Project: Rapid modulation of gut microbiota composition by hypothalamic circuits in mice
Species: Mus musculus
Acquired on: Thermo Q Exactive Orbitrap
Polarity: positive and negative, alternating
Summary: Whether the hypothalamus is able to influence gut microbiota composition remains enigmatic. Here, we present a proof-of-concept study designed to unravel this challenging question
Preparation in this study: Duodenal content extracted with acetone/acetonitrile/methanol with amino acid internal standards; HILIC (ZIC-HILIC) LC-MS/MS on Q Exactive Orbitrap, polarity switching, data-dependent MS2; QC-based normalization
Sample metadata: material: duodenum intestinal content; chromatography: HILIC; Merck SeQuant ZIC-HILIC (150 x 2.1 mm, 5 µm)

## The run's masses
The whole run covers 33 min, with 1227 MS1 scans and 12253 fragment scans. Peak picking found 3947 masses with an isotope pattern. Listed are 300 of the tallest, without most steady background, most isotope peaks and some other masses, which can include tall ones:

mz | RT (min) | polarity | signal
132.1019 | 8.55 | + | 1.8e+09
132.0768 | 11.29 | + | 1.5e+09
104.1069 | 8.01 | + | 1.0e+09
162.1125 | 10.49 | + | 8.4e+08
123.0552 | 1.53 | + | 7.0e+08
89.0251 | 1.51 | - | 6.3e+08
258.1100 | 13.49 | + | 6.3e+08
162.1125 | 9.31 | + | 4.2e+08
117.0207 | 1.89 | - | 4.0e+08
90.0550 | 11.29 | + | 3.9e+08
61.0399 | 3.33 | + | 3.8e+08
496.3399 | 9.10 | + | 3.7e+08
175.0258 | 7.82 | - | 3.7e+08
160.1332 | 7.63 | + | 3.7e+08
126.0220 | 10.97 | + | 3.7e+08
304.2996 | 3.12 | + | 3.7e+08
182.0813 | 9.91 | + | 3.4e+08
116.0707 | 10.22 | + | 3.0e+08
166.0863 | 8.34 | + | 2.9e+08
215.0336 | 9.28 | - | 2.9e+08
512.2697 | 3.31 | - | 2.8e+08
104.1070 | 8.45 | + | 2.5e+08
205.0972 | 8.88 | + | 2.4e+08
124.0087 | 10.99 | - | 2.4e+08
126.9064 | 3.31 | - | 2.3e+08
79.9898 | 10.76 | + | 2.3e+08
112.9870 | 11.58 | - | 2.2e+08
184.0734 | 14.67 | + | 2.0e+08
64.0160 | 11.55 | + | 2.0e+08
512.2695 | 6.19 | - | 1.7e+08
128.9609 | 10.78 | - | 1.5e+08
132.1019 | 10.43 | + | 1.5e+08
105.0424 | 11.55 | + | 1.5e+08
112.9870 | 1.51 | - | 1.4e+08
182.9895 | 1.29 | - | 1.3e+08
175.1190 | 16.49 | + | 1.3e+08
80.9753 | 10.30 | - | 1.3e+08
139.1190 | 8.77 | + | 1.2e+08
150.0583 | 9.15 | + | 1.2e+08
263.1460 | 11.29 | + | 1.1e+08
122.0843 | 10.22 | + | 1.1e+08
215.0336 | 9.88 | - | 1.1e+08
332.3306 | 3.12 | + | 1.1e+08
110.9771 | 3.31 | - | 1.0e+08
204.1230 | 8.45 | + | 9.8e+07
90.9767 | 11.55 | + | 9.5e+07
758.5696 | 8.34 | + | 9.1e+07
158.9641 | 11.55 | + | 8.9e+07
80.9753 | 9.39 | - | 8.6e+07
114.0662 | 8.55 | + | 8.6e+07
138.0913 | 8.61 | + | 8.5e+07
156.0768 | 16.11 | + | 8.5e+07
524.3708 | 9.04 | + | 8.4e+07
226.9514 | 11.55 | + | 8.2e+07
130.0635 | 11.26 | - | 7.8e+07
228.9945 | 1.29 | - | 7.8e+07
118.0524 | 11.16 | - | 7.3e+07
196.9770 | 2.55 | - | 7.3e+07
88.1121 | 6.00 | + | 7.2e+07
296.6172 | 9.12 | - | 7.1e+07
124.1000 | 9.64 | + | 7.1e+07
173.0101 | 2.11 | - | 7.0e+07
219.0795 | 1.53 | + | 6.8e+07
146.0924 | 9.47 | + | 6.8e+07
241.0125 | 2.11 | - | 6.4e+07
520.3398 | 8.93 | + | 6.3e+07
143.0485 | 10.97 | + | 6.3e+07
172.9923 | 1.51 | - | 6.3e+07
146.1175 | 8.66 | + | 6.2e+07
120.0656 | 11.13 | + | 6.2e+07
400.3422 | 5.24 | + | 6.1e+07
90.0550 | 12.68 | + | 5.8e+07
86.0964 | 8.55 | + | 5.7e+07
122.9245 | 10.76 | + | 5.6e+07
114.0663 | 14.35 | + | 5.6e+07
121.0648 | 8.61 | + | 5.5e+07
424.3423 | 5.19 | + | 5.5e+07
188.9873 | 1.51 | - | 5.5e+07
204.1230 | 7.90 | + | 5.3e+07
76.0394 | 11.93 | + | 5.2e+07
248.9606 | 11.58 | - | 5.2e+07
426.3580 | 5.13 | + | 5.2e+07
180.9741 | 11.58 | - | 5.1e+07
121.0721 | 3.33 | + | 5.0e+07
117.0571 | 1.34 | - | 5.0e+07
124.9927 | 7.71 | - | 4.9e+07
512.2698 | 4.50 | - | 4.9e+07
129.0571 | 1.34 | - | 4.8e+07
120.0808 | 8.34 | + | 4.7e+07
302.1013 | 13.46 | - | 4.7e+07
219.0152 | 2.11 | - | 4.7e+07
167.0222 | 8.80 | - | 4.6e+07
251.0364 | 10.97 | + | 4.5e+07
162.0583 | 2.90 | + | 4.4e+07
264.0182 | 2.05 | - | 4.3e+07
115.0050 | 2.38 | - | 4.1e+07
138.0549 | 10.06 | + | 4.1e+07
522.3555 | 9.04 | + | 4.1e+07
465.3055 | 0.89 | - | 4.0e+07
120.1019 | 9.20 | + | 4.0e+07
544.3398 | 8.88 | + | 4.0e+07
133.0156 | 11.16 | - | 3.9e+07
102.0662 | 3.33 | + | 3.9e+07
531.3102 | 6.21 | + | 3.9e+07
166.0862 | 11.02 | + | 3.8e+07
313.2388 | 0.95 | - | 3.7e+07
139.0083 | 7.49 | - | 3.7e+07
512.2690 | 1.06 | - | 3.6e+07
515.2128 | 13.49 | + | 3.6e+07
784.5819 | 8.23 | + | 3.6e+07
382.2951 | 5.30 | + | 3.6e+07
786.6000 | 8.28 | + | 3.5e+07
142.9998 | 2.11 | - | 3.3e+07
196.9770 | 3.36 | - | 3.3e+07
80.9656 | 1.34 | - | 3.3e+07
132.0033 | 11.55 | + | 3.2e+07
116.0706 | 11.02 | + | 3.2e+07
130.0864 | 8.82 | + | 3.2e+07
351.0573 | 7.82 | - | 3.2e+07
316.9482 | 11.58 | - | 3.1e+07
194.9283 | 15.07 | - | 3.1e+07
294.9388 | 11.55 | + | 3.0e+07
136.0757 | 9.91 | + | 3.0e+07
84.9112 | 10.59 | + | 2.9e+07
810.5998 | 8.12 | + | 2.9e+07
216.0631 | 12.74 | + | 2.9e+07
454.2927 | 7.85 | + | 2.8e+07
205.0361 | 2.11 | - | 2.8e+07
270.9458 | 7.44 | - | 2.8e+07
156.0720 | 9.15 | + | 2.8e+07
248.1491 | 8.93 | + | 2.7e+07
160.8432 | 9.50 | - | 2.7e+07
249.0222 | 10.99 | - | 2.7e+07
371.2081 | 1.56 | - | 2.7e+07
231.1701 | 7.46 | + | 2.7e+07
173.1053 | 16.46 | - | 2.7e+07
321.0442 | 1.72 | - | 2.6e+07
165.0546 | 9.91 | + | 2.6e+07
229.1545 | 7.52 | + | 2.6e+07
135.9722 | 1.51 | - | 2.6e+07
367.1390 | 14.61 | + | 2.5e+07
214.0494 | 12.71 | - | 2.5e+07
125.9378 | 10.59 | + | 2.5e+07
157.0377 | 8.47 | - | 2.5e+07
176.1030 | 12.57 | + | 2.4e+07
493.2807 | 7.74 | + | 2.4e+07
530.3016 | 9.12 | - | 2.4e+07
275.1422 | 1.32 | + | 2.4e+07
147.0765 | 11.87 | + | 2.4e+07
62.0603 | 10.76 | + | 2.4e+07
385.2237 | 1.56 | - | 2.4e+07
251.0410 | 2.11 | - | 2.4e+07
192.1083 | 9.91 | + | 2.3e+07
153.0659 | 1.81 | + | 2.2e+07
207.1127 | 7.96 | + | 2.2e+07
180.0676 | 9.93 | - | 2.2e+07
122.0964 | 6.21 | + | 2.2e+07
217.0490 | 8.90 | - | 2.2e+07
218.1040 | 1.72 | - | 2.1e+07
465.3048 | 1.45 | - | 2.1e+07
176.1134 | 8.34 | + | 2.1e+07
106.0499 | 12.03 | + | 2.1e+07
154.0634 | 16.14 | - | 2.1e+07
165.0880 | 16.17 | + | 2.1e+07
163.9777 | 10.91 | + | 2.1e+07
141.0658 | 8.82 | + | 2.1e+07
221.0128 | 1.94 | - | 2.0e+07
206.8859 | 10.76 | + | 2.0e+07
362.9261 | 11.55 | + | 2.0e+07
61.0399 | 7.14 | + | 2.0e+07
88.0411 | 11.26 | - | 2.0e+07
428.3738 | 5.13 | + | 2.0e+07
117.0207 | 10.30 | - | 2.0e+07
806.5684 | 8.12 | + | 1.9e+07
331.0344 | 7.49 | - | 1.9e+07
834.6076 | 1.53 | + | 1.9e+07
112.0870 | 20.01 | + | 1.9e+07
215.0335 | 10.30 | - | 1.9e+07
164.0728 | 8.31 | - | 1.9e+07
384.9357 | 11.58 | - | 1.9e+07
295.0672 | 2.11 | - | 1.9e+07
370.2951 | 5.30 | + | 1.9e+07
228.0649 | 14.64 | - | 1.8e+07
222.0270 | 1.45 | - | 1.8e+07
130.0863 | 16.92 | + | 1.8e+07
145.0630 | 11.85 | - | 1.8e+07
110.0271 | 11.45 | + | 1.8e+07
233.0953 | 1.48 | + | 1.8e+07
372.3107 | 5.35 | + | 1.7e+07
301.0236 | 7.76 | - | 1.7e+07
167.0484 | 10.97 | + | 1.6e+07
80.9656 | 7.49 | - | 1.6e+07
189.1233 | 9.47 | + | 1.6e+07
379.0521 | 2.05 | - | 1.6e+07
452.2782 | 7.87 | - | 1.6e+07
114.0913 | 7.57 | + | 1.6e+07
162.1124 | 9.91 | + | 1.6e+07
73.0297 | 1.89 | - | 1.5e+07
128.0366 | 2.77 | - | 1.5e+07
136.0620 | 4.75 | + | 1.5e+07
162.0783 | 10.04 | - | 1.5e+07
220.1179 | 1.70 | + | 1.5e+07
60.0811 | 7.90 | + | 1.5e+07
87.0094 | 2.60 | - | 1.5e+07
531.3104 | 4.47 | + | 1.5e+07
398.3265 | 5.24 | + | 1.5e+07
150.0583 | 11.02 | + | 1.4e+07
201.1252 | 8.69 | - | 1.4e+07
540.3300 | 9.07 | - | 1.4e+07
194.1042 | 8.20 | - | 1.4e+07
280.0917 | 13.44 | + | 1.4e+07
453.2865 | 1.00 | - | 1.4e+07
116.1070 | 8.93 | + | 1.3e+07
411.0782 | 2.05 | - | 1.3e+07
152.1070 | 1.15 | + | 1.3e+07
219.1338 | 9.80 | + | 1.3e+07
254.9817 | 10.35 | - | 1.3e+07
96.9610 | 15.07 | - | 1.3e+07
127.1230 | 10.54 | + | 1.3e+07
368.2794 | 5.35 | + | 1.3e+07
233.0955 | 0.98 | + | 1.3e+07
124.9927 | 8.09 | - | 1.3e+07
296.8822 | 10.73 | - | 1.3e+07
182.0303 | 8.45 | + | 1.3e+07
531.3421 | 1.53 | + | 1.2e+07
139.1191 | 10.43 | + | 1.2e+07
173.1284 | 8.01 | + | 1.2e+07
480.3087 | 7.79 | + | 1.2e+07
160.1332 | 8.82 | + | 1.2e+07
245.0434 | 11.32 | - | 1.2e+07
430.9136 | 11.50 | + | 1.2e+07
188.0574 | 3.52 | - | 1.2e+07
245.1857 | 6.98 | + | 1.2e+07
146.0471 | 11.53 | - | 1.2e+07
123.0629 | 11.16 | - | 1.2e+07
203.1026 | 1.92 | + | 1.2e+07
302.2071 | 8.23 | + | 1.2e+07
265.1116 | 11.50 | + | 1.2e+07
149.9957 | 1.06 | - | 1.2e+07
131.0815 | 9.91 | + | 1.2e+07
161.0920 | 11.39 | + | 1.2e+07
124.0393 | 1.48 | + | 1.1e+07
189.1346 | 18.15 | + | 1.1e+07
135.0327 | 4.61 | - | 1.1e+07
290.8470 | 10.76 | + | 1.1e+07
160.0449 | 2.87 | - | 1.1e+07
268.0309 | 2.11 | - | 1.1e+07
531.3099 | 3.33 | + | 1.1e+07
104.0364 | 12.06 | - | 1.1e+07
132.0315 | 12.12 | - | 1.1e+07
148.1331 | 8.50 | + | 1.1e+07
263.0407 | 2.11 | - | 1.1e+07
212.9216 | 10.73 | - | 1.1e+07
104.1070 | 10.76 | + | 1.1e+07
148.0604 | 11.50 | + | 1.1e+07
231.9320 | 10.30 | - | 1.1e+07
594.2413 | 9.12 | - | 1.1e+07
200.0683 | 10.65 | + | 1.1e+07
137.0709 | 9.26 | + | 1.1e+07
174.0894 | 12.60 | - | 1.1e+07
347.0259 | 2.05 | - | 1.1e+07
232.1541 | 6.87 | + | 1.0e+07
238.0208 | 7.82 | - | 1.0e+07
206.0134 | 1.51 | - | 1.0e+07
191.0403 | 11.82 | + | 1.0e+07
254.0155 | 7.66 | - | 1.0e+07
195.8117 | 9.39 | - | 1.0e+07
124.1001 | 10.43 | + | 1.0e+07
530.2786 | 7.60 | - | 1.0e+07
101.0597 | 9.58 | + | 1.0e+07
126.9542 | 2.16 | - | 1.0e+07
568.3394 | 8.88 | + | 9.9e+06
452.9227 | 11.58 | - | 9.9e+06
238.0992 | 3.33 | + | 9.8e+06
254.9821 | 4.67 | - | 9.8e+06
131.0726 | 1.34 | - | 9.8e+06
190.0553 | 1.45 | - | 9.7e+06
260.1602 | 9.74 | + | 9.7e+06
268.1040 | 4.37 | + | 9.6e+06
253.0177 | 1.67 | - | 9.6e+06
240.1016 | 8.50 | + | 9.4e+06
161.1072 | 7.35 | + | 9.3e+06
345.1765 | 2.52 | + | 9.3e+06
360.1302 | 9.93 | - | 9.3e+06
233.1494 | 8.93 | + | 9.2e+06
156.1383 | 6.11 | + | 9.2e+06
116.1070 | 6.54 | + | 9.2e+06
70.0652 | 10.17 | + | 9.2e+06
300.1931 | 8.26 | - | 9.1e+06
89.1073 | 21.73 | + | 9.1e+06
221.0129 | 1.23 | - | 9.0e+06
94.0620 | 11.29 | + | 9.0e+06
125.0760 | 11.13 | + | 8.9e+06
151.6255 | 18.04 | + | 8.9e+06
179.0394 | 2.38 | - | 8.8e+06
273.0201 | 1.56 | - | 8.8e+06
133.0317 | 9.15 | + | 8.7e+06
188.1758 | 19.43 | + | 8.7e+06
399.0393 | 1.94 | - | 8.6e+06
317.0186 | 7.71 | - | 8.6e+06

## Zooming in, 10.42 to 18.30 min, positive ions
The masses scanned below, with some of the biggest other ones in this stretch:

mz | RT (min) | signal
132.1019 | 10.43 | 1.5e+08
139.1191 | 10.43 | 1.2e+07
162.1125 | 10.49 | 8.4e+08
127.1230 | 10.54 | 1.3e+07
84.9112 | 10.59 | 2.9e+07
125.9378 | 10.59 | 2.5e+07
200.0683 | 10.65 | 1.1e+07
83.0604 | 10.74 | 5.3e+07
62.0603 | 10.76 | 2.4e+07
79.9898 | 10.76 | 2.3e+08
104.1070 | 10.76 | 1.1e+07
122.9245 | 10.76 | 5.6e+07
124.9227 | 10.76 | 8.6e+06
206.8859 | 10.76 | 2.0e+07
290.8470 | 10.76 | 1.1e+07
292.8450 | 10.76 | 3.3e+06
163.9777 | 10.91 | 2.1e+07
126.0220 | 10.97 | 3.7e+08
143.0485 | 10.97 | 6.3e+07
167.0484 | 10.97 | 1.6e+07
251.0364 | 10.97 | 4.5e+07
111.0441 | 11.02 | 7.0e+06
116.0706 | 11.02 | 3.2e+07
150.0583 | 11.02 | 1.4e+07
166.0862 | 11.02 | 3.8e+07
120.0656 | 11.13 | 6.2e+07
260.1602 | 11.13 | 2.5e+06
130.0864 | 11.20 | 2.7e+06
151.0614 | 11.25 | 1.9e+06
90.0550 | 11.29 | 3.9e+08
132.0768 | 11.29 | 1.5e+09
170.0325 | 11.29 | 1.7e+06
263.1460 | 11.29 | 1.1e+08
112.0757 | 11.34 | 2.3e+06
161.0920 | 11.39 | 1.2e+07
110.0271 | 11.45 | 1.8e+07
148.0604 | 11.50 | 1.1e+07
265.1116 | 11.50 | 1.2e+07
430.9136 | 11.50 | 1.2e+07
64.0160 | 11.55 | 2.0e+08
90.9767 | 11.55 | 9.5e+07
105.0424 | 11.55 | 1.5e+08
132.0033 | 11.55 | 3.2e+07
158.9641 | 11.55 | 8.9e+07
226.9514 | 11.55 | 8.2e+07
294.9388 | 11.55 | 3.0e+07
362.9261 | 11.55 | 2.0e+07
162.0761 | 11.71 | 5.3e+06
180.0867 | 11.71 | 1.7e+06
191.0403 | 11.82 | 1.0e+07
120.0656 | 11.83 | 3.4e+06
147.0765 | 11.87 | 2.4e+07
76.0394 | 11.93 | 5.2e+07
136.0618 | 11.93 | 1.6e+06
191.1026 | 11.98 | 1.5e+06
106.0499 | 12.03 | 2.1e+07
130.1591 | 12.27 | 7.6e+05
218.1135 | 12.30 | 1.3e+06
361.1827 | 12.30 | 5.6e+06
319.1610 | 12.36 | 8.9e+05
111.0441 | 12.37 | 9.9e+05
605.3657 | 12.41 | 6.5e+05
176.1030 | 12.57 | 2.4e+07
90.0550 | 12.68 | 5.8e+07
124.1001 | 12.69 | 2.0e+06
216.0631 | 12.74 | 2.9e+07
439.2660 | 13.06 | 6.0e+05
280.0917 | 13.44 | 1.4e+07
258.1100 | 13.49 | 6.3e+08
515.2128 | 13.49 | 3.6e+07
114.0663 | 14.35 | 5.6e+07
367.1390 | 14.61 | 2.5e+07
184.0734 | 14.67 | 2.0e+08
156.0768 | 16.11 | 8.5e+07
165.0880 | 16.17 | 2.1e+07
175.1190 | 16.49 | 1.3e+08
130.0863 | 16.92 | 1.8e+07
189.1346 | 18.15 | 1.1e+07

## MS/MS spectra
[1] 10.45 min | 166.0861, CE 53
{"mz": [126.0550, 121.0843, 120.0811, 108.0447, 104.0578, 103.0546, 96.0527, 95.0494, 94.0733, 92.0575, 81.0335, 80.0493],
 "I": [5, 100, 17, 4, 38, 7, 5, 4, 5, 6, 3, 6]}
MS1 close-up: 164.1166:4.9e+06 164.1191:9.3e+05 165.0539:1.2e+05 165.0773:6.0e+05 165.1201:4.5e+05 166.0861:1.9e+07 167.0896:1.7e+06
The ion is C9H12NO2+. Much of the strong signal is not assigned to this ion.

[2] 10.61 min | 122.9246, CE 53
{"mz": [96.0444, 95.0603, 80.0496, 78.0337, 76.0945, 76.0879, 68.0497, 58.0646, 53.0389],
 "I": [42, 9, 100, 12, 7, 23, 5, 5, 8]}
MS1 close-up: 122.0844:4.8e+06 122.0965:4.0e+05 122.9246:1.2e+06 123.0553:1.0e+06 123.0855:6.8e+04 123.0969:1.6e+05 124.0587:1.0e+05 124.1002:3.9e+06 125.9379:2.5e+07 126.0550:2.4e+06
No confident formula. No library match. The spectrum may be mixed.

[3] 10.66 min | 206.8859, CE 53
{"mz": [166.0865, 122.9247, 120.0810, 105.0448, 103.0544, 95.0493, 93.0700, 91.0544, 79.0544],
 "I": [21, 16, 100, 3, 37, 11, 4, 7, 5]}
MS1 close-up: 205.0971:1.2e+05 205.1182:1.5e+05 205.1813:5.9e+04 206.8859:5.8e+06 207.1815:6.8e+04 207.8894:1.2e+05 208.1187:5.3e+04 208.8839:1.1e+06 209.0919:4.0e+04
No confident formula. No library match.

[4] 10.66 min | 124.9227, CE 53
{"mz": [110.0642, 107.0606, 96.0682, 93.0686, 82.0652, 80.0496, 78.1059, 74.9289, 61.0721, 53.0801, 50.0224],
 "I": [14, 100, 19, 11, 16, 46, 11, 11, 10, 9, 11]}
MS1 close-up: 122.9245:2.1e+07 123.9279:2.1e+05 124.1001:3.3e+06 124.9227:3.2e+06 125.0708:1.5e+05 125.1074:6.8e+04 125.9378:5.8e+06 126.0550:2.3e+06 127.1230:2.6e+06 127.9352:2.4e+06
No confident formula. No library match.

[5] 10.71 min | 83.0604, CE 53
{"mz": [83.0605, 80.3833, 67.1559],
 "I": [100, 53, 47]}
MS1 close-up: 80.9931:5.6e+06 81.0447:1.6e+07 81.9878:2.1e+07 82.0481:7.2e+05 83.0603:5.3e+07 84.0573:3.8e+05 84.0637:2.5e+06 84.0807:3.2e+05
Best ion formula, uncertain: C4H7N2+. This scan alone may not settle the call. Much of the strong signal is not assigned to this ion.

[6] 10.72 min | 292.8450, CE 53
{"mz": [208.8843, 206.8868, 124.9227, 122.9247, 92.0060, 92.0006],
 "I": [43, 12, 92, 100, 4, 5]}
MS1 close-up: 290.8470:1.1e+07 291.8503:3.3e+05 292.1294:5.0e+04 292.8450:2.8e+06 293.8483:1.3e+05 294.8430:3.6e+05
Reads as inorganic or metal-containing ion. Confidence 0.80.

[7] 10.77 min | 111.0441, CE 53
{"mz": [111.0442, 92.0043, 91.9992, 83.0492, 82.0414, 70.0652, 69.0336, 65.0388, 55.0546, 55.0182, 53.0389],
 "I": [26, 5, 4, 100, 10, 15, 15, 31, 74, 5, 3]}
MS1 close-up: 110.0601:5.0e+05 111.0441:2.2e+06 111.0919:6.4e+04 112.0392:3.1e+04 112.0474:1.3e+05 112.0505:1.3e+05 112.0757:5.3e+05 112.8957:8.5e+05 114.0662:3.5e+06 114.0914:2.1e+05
Putatively Hydroquinone (C6H6O2, [M+H]+): Oc1ccc(O)cc1.
Assigned peaks:
  53.0389 C4H5+ loss of C2H2O2
  55.0182 C3H3O+ loss of C3H4O
  55.0546 C4H7+ loss of C2O2
  65.0388 C5H5+ loss of CH2O2
  69.0336 C4H5O+ loss of C2H2O
  83.0492 C5H7O+ loss of CO
  111.0442 C6H7O2+ precursor

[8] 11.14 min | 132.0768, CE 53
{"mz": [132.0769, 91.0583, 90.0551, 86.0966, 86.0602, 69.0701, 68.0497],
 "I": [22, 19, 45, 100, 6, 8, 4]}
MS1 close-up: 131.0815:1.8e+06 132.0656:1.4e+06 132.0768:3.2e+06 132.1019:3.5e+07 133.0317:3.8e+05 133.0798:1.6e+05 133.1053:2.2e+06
Likely Creatine, CN(CC(=O)O)C(=N)N (C4H9N3O2, [M+H]+). Much of the strong signal is not assigned to this ion. The spectrum may be mixed.

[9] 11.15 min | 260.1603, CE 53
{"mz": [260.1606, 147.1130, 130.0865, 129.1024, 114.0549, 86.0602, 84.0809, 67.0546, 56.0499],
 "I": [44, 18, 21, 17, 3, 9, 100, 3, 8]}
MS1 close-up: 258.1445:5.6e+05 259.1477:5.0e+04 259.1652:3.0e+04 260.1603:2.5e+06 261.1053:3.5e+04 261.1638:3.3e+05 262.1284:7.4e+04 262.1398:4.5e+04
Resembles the [M+H]+ spectrum of Alpha-Aspartyl-lysine (NCCCCC(NC(=O)C(N)CC(=O)O)C(=O)O, m/z 262.1397); the precursor differs by +CH2 -O. That gives C11H21N3O4 ([M+H]+). The scaffold is a hypothesis.
Assigned peaks:
  84.0809 C5H10N+
  86.0602 C4H8NO+
  129.1024 C6H13N2O+
  130.0865 C6H12NO2+
  147.1130 C6H15N2O2+
  260.1606 C11H22N3O4+ precursor

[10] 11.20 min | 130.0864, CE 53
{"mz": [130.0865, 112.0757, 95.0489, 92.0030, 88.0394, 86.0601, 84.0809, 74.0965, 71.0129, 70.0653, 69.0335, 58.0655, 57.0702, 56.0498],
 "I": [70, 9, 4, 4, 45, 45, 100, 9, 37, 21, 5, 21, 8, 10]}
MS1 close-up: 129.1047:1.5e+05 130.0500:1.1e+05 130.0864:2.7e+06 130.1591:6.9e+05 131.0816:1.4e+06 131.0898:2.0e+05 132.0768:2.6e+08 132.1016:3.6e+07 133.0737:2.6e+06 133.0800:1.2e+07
The ion is C6H12NO2+. Confidence 1.00.
Assigned peaks:
  56.0498 C3H6N+ loss of C3H6O2
  57.0702 C4H9+ loss of C2H3NO2
  58.0655 C3H8N+ loss of C3H4O2
  69.0335 C4H5O+ loss of C2H7NO
  70.0653 C4H8N+ loss of C2H4O2
  71.0129 C3H3O2+ loss of C3H9N
  74.0965 C4H12N+ loss of C2O2
  84.0809 C5H10N+ loss of CH2O2
  86.0601 C4H8NO+ loss of C2H4O
  88.0394 C3H6NO2+ loss of C3H6
  95.0489 C6H7O+ loss of H2O + NH3
  112.0757 C6H10NO+ loss of H2O
  130.0865 C6H12NO2+ precursor

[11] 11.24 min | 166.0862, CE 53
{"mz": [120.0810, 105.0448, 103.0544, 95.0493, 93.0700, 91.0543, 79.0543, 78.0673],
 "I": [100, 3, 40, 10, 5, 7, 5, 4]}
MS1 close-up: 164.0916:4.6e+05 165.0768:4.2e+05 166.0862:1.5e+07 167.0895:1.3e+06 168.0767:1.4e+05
[M+H]+ of Phenylalanine (C9H11NO2); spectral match. NC(Cc1ccccc1)C(=O)O.
Assigned peaks:
  79.0543 C6H7+ (piece *c1ccccc1)
  91.0543 C7H7+ benzyl/tropylium
  93.0700 C7H9+ (piece *Cc1ccccc1)
  95.0493 C6H7O+ loss of C3H5NO
  103.0544 C8H7+ loss of CH5NO2
  120.0810 C8H10N+ phenylalanine immonium

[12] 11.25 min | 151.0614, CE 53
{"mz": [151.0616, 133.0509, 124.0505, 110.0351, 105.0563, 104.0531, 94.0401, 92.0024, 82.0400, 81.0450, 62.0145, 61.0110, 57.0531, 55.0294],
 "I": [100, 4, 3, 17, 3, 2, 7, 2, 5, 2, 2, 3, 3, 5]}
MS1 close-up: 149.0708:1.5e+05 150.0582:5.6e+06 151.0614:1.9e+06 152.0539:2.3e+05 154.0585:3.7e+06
The ion is C6H7N4O+. Confidence 1.00.
Assigned peaks:
  55.0294 C2H3N2+ loss of C4H4N2O
  81.0450 C4H5N2+ loss of C2H2N2O
  82.0400 C3H4N3+ loss of C3H3NO
  94.0401 C4H4N3+ loss of C2H3NO
  110.0351 C4H4N3O+ loss of C2H3N
  124.0505 C5H6N3O+ loss of HCN
  133.0509 C6H5N4+ loss of H2O
  151.0616 C6H7N4O+ precursor

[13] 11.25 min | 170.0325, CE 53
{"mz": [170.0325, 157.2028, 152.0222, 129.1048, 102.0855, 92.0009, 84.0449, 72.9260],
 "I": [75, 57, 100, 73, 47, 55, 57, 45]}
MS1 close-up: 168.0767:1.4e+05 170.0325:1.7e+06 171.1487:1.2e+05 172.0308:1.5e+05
Comes out with scan 8, and together they fit one molecule, C4H9N3O2, as [M+H]+ there and [M+K]+ here. The ion is then C4H9KN3O2+.

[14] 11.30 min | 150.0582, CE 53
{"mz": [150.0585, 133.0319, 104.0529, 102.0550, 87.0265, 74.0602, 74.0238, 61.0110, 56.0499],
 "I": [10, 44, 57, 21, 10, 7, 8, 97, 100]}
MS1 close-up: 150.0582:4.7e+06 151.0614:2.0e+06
Putatively Methionine (C5H11NO2S, [M+H]+): CSCCC(N)C(=O)O.
Assigned peaks:
  56.0499 C3H6N+ loss of C2H6O2S
  61.0110 C2H5S+ loss of C3H7NO2
  74.0238 C2H4NO2+ loss of C3H8S
  74.0602 C3H8NO+ loss of C2H4OS
  87.0265 C4H7S+ loss of CH5NO2
  102.0550 C4H8NO2+ loss of CH4S
  104.0529 C4H10NS+ loss of CH2O2
  133.0319 C5H9O2S+ loss of NH3
  150.0585 C5H12NO2S+ precursor

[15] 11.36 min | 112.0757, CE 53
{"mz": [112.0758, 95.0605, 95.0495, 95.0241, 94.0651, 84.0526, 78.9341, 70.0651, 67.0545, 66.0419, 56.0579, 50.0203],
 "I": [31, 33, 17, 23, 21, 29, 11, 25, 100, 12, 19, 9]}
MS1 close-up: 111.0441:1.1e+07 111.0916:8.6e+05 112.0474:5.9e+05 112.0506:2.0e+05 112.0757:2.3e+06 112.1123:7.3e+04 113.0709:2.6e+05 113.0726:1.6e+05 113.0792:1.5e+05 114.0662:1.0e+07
The ion is C6H10NO+. Confidence 0.92.
Assigned peaks:
  67.0545 C5H7+ loss of CH3NO
  70.0651 C4H8N+ loss of C2H2O
  94.0651 C6H8N+ loss of H2O
  95.0495 C6H7O+ loss of NH3
  112.0758 C6H10NO+ precursor
Chance of each structure for C6H9NO [M+H]+:
  4-prop-2-enylazetidin-2-one, C=CCC1CC(=O)N1 0.08
  1,2,3,6-tetrahydroazepin-7-one, O=C1CC=CCCN1 0.03
  other 0.89

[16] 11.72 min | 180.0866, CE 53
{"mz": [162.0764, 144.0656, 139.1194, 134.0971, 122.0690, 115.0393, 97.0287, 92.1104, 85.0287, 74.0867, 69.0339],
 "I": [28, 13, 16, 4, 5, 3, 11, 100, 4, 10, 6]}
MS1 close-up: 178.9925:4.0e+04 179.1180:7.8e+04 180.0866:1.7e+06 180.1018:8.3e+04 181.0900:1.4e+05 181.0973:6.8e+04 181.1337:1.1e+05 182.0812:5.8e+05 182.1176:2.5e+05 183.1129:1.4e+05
The ion is C6H14NO5+. Much of the strong signal is not assigned to this ion.

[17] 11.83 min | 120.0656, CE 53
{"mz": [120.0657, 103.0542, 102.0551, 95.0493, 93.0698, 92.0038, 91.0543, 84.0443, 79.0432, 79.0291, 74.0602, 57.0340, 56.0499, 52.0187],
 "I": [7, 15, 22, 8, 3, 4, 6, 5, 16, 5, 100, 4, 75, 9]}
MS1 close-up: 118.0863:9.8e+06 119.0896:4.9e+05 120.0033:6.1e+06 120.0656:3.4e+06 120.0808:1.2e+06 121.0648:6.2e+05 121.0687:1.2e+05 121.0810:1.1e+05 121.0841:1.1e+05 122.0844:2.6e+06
Level 2: threonine | C4H9NO3 | [M+H]+ | CC(O)C(N)C(=O)O The isomer N-Methylserine (CNC(CO)C(=O)O) fits about as well.
Assigned peaks:
  56.0499 C3H6N+ loss of CH2O2 + H2O
  57.0340 C3H5O+ loss of CH5NO2
  74.0602 C3H8NO+ loss of CH2O2
  84.0443 C4H6NO+ loss of 2 H2O
  102.0551 C4H8NO2+ loss of H2O
  120.0657 C4H10NO3+ precursor

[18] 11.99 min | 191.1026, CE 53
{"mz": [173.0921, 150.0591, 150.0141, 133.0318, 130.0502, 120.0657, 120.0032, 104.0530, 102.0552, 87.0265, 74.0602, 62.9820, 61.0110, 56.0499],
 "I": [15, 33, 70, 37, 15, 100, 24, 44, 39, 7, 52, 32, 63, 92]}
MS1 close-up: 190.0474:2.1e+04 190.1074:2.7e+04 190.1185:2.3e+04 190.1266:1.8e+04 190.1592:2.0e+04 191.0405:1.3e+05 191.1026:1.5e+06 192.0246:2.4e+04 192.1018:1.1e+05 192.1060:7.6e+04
Likely formula C7H14N2O4 ([M+H]+, ion C7H15N2O4+). Confidence 0.99. Likely class: Carboxylic acids and derivatives.
Assigned peaks:
  56.0499 C3H6N+
  74.0602 C3H8NO+
  102.0552 C4H8NO2+ loss of C3H7NO2
  120.0657 C4H10NO3+ loss of C3H5NO
  130.0502 C5H8NO3+ loss of C2H7NO
  173.0921 C7H13N2O3+ loss of H2O

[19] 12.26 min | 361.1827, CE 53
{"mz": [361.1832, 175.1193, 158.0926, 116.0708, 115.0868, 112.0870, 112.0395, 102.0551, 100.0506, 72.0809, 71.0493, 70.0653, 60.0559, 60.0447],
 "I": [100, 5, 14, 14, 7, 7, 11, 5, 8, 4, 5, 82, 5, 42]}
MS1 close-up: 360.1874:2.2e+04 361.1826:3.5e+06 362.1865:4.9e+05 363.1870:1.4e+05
Likely formula C13H24N6O6 ([M+H]+, ion C13H25N6O6+). Confidence 0.96. Likely class: Polypeptides.
Assigned peaks:
  60.0447 C2H6NO+
  70.0653 C4H8N+
  71.0493 C4H7O+
  72.0809 C4H10N+
  100.0506 C3H6N3O+
  102.0551 C4H8NO2+
  112.0395 C5H6NO2+
  112.0870 C5H10N3+
  115.0868 C5H11N2O+
  116.0708 C5H10NO2+
  158.0926 C6H12N3O2+
  175.1193 C6H15N4O2+
  361.1832 C13H25N6O6+ precursor

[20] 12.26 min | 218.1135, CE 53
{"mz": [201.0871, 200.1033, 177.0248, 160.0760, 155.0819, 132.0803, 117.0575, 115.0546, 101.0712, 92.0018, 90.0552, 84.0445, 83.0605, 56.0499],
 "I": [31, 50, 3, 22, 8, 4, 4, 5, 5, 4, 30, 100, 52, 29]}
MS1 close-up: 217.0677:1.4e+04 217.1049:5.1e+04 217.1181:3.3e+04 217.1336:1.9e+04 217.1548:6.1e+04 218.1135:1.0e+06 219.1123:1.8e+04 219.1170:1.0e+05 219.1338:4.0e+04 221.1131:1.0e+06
Likely formula C8H15N3O4 ([M+H]+, ion C8H16N3O4+). Confidence 0.96.
Assigned peaks:
  56.0499 C3H6N+
  83.0605 C4H7N2+
  84.0445 C4H6NO+
  90.0552 C3H8NO2+
  101.0712 C4H9N2O+
  155.0819 C7H11N2O2+ loss of CH5NO2
  200.1033 C8H14N3O3+ loss of H2O
  201.0871 C8H13N2O4+ loss of NH3
Chance of each structure for C8H15N3O4 [M+H]+:
  H-Gln-Ala-OH, CC(NC(=O)C(N)CCC(N)=O)C(=O)O 0.52
  other 0.48

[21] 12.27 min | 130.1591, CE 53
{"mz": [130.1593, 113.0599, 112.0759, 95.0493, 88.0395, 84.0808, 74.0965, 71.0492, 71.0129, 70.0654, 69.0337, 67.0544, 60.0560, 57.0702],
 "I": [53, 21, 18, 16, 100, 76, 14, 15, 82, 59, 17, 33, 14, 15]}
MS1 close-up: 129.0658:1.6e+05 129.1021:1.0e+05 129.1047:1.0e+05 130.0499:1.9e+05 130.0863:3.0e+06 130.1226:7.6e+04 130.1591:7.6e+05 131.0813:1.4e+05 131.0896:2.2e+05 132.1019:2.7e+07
The ion is C8H20N+. Much of the strong signal is not assigned to this ion. The spectrum may be mixed.

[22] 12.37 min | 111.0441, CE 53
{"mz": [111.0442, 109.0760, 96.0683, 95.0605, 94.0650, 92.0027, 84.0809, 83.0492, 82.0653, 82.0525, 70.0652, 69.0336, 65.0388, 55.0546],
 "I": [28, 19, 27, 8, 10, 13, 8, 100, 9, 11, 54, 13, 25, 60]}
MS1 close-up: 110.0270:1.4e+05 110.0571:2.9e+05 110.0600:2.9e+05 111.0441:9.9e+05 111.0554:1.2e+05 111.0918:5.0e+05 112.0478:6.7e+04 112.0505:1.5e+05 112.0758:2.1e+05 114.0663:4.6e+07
Neutral losses: CO to 83.0492, C2H2O to 69.0336, CH2O2 to 65.0388. By mass alone: 83.0492 C5H7O+, 69.0336 C4H5O+, 65.0388 C5H5+, 55.0546 C4H7+. No confident formula. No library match.

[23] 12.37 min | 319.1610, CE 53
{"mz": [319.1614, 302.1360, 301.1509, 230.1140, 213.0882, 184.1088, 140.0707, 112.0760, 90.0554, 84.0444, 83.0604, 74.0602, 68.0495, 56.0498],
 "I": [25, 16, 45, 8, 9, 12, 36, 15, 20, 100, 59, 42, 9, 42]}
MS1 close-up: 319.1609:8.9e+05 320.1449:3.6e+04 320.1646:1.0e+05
Likely formula C12H22N4O6 ([M+H]+, ion C12H23N4O6+). Confidence 1.00.
Assigned peaks:
  56.0498 C3H6N+
  68.0495 C4H6N+
  74.0602 C3H8NO+
  83.0604 C4H7N2+
  84.0444 C4H6NO+
  90.0554 C3H8NO2+
  112.0760 C6H10NO+
  140.0707 C7H10NO2+
  184.1088 C8H14N3O2+
  213.0882 C9H13N2O4+
  230.1140 C9H16N3O4+ loss of C3H7NO2
  301.1509 C12H21N4O5+ loss of H2O
  302.1360 C12H20N3O6+ loss of NH3
  319.1614 C12H23N4O6+ precursor
Chance of each structure for C12H22N4O6 [M+H]+:
  Gln-Thr-Ala, CC(NC(=O)C(NC(=O)C(N)CCC(N)=O)C(C)O)C(=O)O 0.44
  other 0.56

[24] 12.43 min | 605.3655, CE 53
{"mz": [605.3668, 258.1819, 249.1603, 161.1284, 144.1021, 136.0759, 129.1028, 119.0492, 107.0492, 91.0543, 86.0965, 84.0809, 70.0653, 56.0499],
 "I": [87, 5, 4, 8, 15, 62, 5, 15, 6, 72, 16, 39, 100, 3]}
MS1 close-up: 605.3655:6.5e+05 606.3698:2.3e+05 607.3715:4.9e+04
The ion is C30H49N6O7+. Confidence 0.97.
Assigned peaks:
  70.0653 C4H8N+
  84.0809 C5H10N+
  86.0965 C5H12N+
  91.0543 C7H7+
  107.0492 C7H7O+
  119.0492 C8H7O+
  129.1028 C6H13N2O+
  136.0759 C8H10NO+
  144.1021 C7H14NO2+
  161.1284 C7H17N2O2+
  258.1819 C12H24N3O3+
  605.3668 C30H49N6O7+ precursor

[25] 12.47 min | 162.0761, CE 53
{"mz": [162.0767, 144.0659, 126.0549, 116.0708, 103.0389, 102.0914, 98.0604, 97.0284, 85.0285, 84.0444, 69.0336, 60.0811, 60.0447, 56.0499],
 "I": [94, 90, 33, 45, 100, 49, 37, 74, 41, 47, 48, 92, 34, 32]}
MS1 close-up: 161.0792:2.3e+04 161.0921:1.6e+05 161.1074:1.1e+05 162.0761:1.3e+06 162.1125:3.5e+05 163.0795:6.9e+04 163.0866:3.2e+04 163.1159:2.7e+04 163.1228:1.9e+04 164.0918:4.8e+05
The ion is C6H12NO4+. This scan alone may not settle the call. Confidence 0.98.
Assigned peaks:
  56.0499 C3H6N+
  60.0447 C2H6NO+
  60.0811 C3H10N+
  69.0336 C4H5O+ loss of C2H7NO3
  84.0444 C4H6NO+ loss of C2H6O3
  85.0285 C4H5O2+ loss of C2H7NO2
  97.0284 C5H5O2+
  98.0604 C5H8NO+ loss of CH2O2 + H2O
  103.0389 C4H7O3+ loss of C2H5NO
  116.0708 C5H10NO2+ loss of CH2O2
  126.0549 C6H8NO2+ loss of 2 H2O
  144.0659 C6H10NO3+ loss of H2O
  162.0767 C6H12NO4+ precursor
Chance of each structure:
  Glucosamine, NC1C(O)OC(CO)C(O)C1O as [M+H-H2O]+ 0.04
  6-(aminomethyl)oxane-2,3,4,5-tetrol, NCC1OC(O)C(O)C(O)C1O as [M+H-H2O]+ 0.04
  4-amino-2,6-dioxabicyclo[3.2.1]octane-3,8-diol, NC1C(O)OC2COC1C2O as [M+H]+ 0.03
  other 0.89

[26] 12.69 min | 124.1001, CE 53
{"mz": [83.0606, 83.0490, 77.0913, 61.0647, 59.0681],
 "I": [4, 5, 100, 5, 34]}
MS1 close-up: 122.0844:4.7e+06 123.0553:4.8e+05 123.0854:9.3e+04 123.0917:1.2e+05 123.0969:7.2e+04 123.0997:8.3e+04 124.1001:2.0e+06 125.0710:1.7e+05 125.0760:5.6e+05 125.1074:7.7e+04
No confident formula. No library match.

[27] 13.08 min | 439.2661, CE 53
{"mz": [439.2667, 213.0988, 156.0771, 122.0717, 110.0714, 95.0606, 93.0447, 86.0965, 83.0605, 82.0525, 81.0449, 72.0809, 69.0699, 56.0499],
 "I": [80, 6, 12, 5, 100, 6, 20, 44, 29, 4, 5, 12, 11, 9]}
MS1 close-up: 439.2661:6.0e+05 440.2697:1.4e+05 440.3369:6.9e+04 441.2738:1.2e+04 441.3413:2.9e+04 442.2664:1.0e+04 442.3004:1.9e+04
Likely formula C20H34N6O5 ([M+H]+, ion C20H35N6O5+). Confidence 0.95.
Assigned peaks:
  56.0499 C3H6N+
  69.0699 C5H9+
  72.0809 C4H10N+
  81.0449 C4H5N2+
  83.0605 C4H7N2+
  86.0965 C5H12N+
  93.0447 C5H5N2+
  95.0606 C5H7N2+
  110.0714 C5H8N3+
  122.0717 C6H8N3+
  156.0771 C6H10N3O2+
  213.0988 C8H13N4O3+
  439.2667 C20H35N6O5+ precursor

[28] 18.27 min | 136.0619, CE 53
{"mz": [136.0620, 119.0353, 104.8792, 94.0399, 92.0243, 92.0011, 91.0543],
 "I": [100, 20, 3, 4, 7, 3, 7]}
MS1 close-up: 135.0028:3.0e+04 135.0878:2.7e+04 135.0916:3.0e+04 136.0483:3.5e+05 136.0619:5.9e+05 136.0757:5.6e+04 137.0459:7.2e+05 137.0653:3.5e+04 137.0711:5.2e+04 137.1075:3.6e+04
The ion is C5H6N5+. Confidence 1.00.
Assigned peaks:
  92.0243 C4H2N3+ loss of CH4N2
  94.0399 C4H4N3+ loss of CH2N2
  119.0353 C5H3N4+ loss of NH3
  136.0620 C5H6N5+ precursor

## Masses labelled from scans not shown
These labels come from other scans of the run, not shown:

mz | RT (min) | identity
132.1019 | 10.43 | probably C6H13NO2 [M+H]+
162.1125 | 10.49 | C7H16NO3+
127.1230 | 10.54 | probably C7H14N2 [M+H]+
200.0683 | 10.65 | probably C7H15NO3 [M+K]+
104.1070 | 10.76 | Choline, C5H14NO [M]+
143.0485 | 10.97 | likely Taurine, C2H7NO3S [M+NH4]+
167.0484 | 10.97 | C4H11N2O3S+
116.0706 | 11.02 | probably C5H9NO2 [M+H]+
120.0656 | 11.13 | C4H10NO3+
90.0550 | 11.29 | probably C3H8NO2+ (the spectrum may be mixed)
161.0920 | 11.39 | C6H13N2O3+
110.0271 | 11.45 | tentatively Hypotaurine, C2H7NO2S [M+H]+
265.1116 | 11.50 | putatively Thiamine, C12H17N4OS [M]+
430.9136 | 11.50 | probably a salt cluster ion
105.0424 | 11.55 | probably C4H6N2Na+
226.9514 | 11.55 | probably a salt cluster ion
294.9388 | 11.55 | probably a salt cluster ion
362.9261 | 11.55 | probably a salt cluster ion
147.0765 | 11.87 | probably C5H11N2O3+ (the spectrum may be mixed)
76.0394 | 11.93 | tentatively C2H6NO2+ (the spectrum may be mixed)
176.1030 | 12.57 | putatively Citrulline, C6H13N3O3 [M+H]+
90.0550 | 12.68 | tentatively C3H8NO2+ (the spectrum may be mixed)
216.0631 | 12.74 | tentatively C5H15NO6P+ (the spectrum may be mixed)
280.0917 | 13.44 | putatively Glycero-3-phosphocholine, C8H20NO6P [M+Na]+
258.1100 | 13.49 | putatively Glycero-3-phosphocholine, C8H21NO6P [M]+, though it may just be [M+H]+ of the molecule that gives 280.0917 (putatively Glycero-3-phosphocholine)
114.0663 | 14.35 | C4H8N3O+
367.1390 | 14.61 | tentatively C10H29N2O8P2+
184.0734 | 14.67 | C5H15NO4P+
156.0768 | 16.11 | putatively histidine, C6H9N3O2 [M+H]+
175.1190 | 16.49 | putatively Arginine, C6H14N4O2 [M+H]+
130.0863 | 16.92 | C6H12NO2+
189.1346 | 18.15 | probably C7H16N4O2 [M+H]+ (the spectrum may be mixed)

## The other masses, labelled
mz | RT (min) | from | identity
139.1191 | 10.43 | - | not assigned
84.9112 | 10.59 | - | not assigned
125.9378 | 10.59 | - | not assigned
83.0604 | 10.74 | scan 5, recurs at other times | tentatively C4H7N2+ (the spectrum may be mixed) (perhaps background, or a peak's tail)
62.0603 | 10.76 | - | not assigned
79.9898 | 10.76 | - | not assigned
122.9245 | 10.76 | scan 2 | not assigned
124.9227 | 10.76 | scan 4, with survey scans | probably an isotope peak of 122.9245
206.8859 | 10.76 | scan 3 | not assigned
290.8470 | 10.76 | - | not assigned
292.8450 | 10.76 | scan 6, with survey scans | probably an isotope peak of 290.8470
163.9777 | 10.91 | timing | probably [M+K]+ of the molecule that gives 143.0485 (likely Taurine)
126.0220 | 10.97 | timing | probably [M+H]+ of the molecule that gives 143.0485 (likely Taurine)
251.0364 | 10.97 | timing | probably [2M+H]+ of the molecule that gives 143.0485 (likely Taurine)
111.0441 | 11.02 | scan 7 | putatively Hydroquinone, C6H6O2 [M+H]+
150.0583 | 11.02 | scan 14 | putatively Methionine, C5H11NO2S [M+H]+
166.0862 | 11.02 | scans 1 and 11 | putatively Phenylalanine, C9H11NO2 [M+H]+
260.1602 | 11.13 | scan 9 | probably C11H21N3O4 [M+H]+
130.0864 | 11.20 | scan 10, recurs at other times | C6H12NO2+ (perhaps background, or a peak's tail)
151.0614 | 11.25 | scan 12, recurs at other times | C6H7N4O+ (perhaps background, or a peak's tail)
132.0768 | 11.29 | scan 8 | likely Creatine, C4H9N3O2 [M+H]+ (the spectrum may be mixed)
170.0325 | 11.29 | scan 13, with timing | probably [M+K]+ of the molecule that gives 132.0768 (likely Creatine)
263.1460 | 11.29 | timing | probably [2M+H]+ of the molecule that gives 132.0768 (likely Creatine)
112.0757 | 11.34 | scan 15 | C6H10NO+
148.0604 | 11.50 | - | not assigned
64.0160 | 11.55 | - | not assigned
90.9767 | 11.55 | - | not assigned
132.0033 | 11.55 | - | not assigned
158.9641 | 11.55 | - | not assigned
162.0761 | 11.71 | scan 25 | probably C6H12NO4+
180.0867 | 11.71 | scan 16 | probably C6H14NO5+ (the spectrum may be mixed)
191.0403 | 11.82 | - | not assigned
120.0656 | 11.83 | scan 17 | putatively threonine or an isomer, C4H9NO3 [M+H]+
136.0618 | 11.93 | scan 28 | C5H6N5+
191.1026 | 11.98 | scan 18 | probably C7H14N2O4 [M+H]+
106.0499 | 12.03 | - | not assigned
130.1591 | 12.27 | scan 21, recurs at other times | probably C8H20N+ (the spectrum may be mixed) (perhaps background, or a peak's tail)
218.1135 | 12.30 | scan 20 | probably C8H15N3O4 [M+H]+
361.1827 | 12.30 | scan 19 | probably C13H24N6O6 [M+H]+
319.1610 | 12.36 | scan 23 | probably C12H22N4O6 [M+H]+
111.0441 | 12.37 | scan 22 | not assigned
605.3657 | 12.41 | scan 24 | C30H49N6O7+
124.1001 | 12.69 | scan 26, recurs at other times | not assigned (perhaps background, or a peak's tail)
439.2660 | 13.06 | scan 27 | probably C20H34N6O5 [M+H]+
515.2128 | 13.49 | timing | probably [2M+H]+ of the molecule that gives 280.0917 (putatively Glycero-3-phosphocholine)
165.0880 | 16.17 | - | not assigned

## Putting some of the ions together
- At 10.97 min, 4 masses probably come from one molecule, likely Taurine (C2H7NO3S): 143.0485 [M+NH4]+, 126.0220 [M+H]+, 163.9777 [M+K]+ and 251.0364 [2M+H]+.
- At 11.29 min, 3 masses probably come from one molecule, likely Creatine (C4H9N3O2): 132.0768 [M+H]+, 170.0325 [M+K]+ and 263.1460 [2M+H]+.
- At 13.44 min, 2 masses probably come from one molecule, putatively Glycero-3-phosphocholine (C8H20NO6P): 280.0917 [M+Na]+ and 515.2128 [2M+H]+.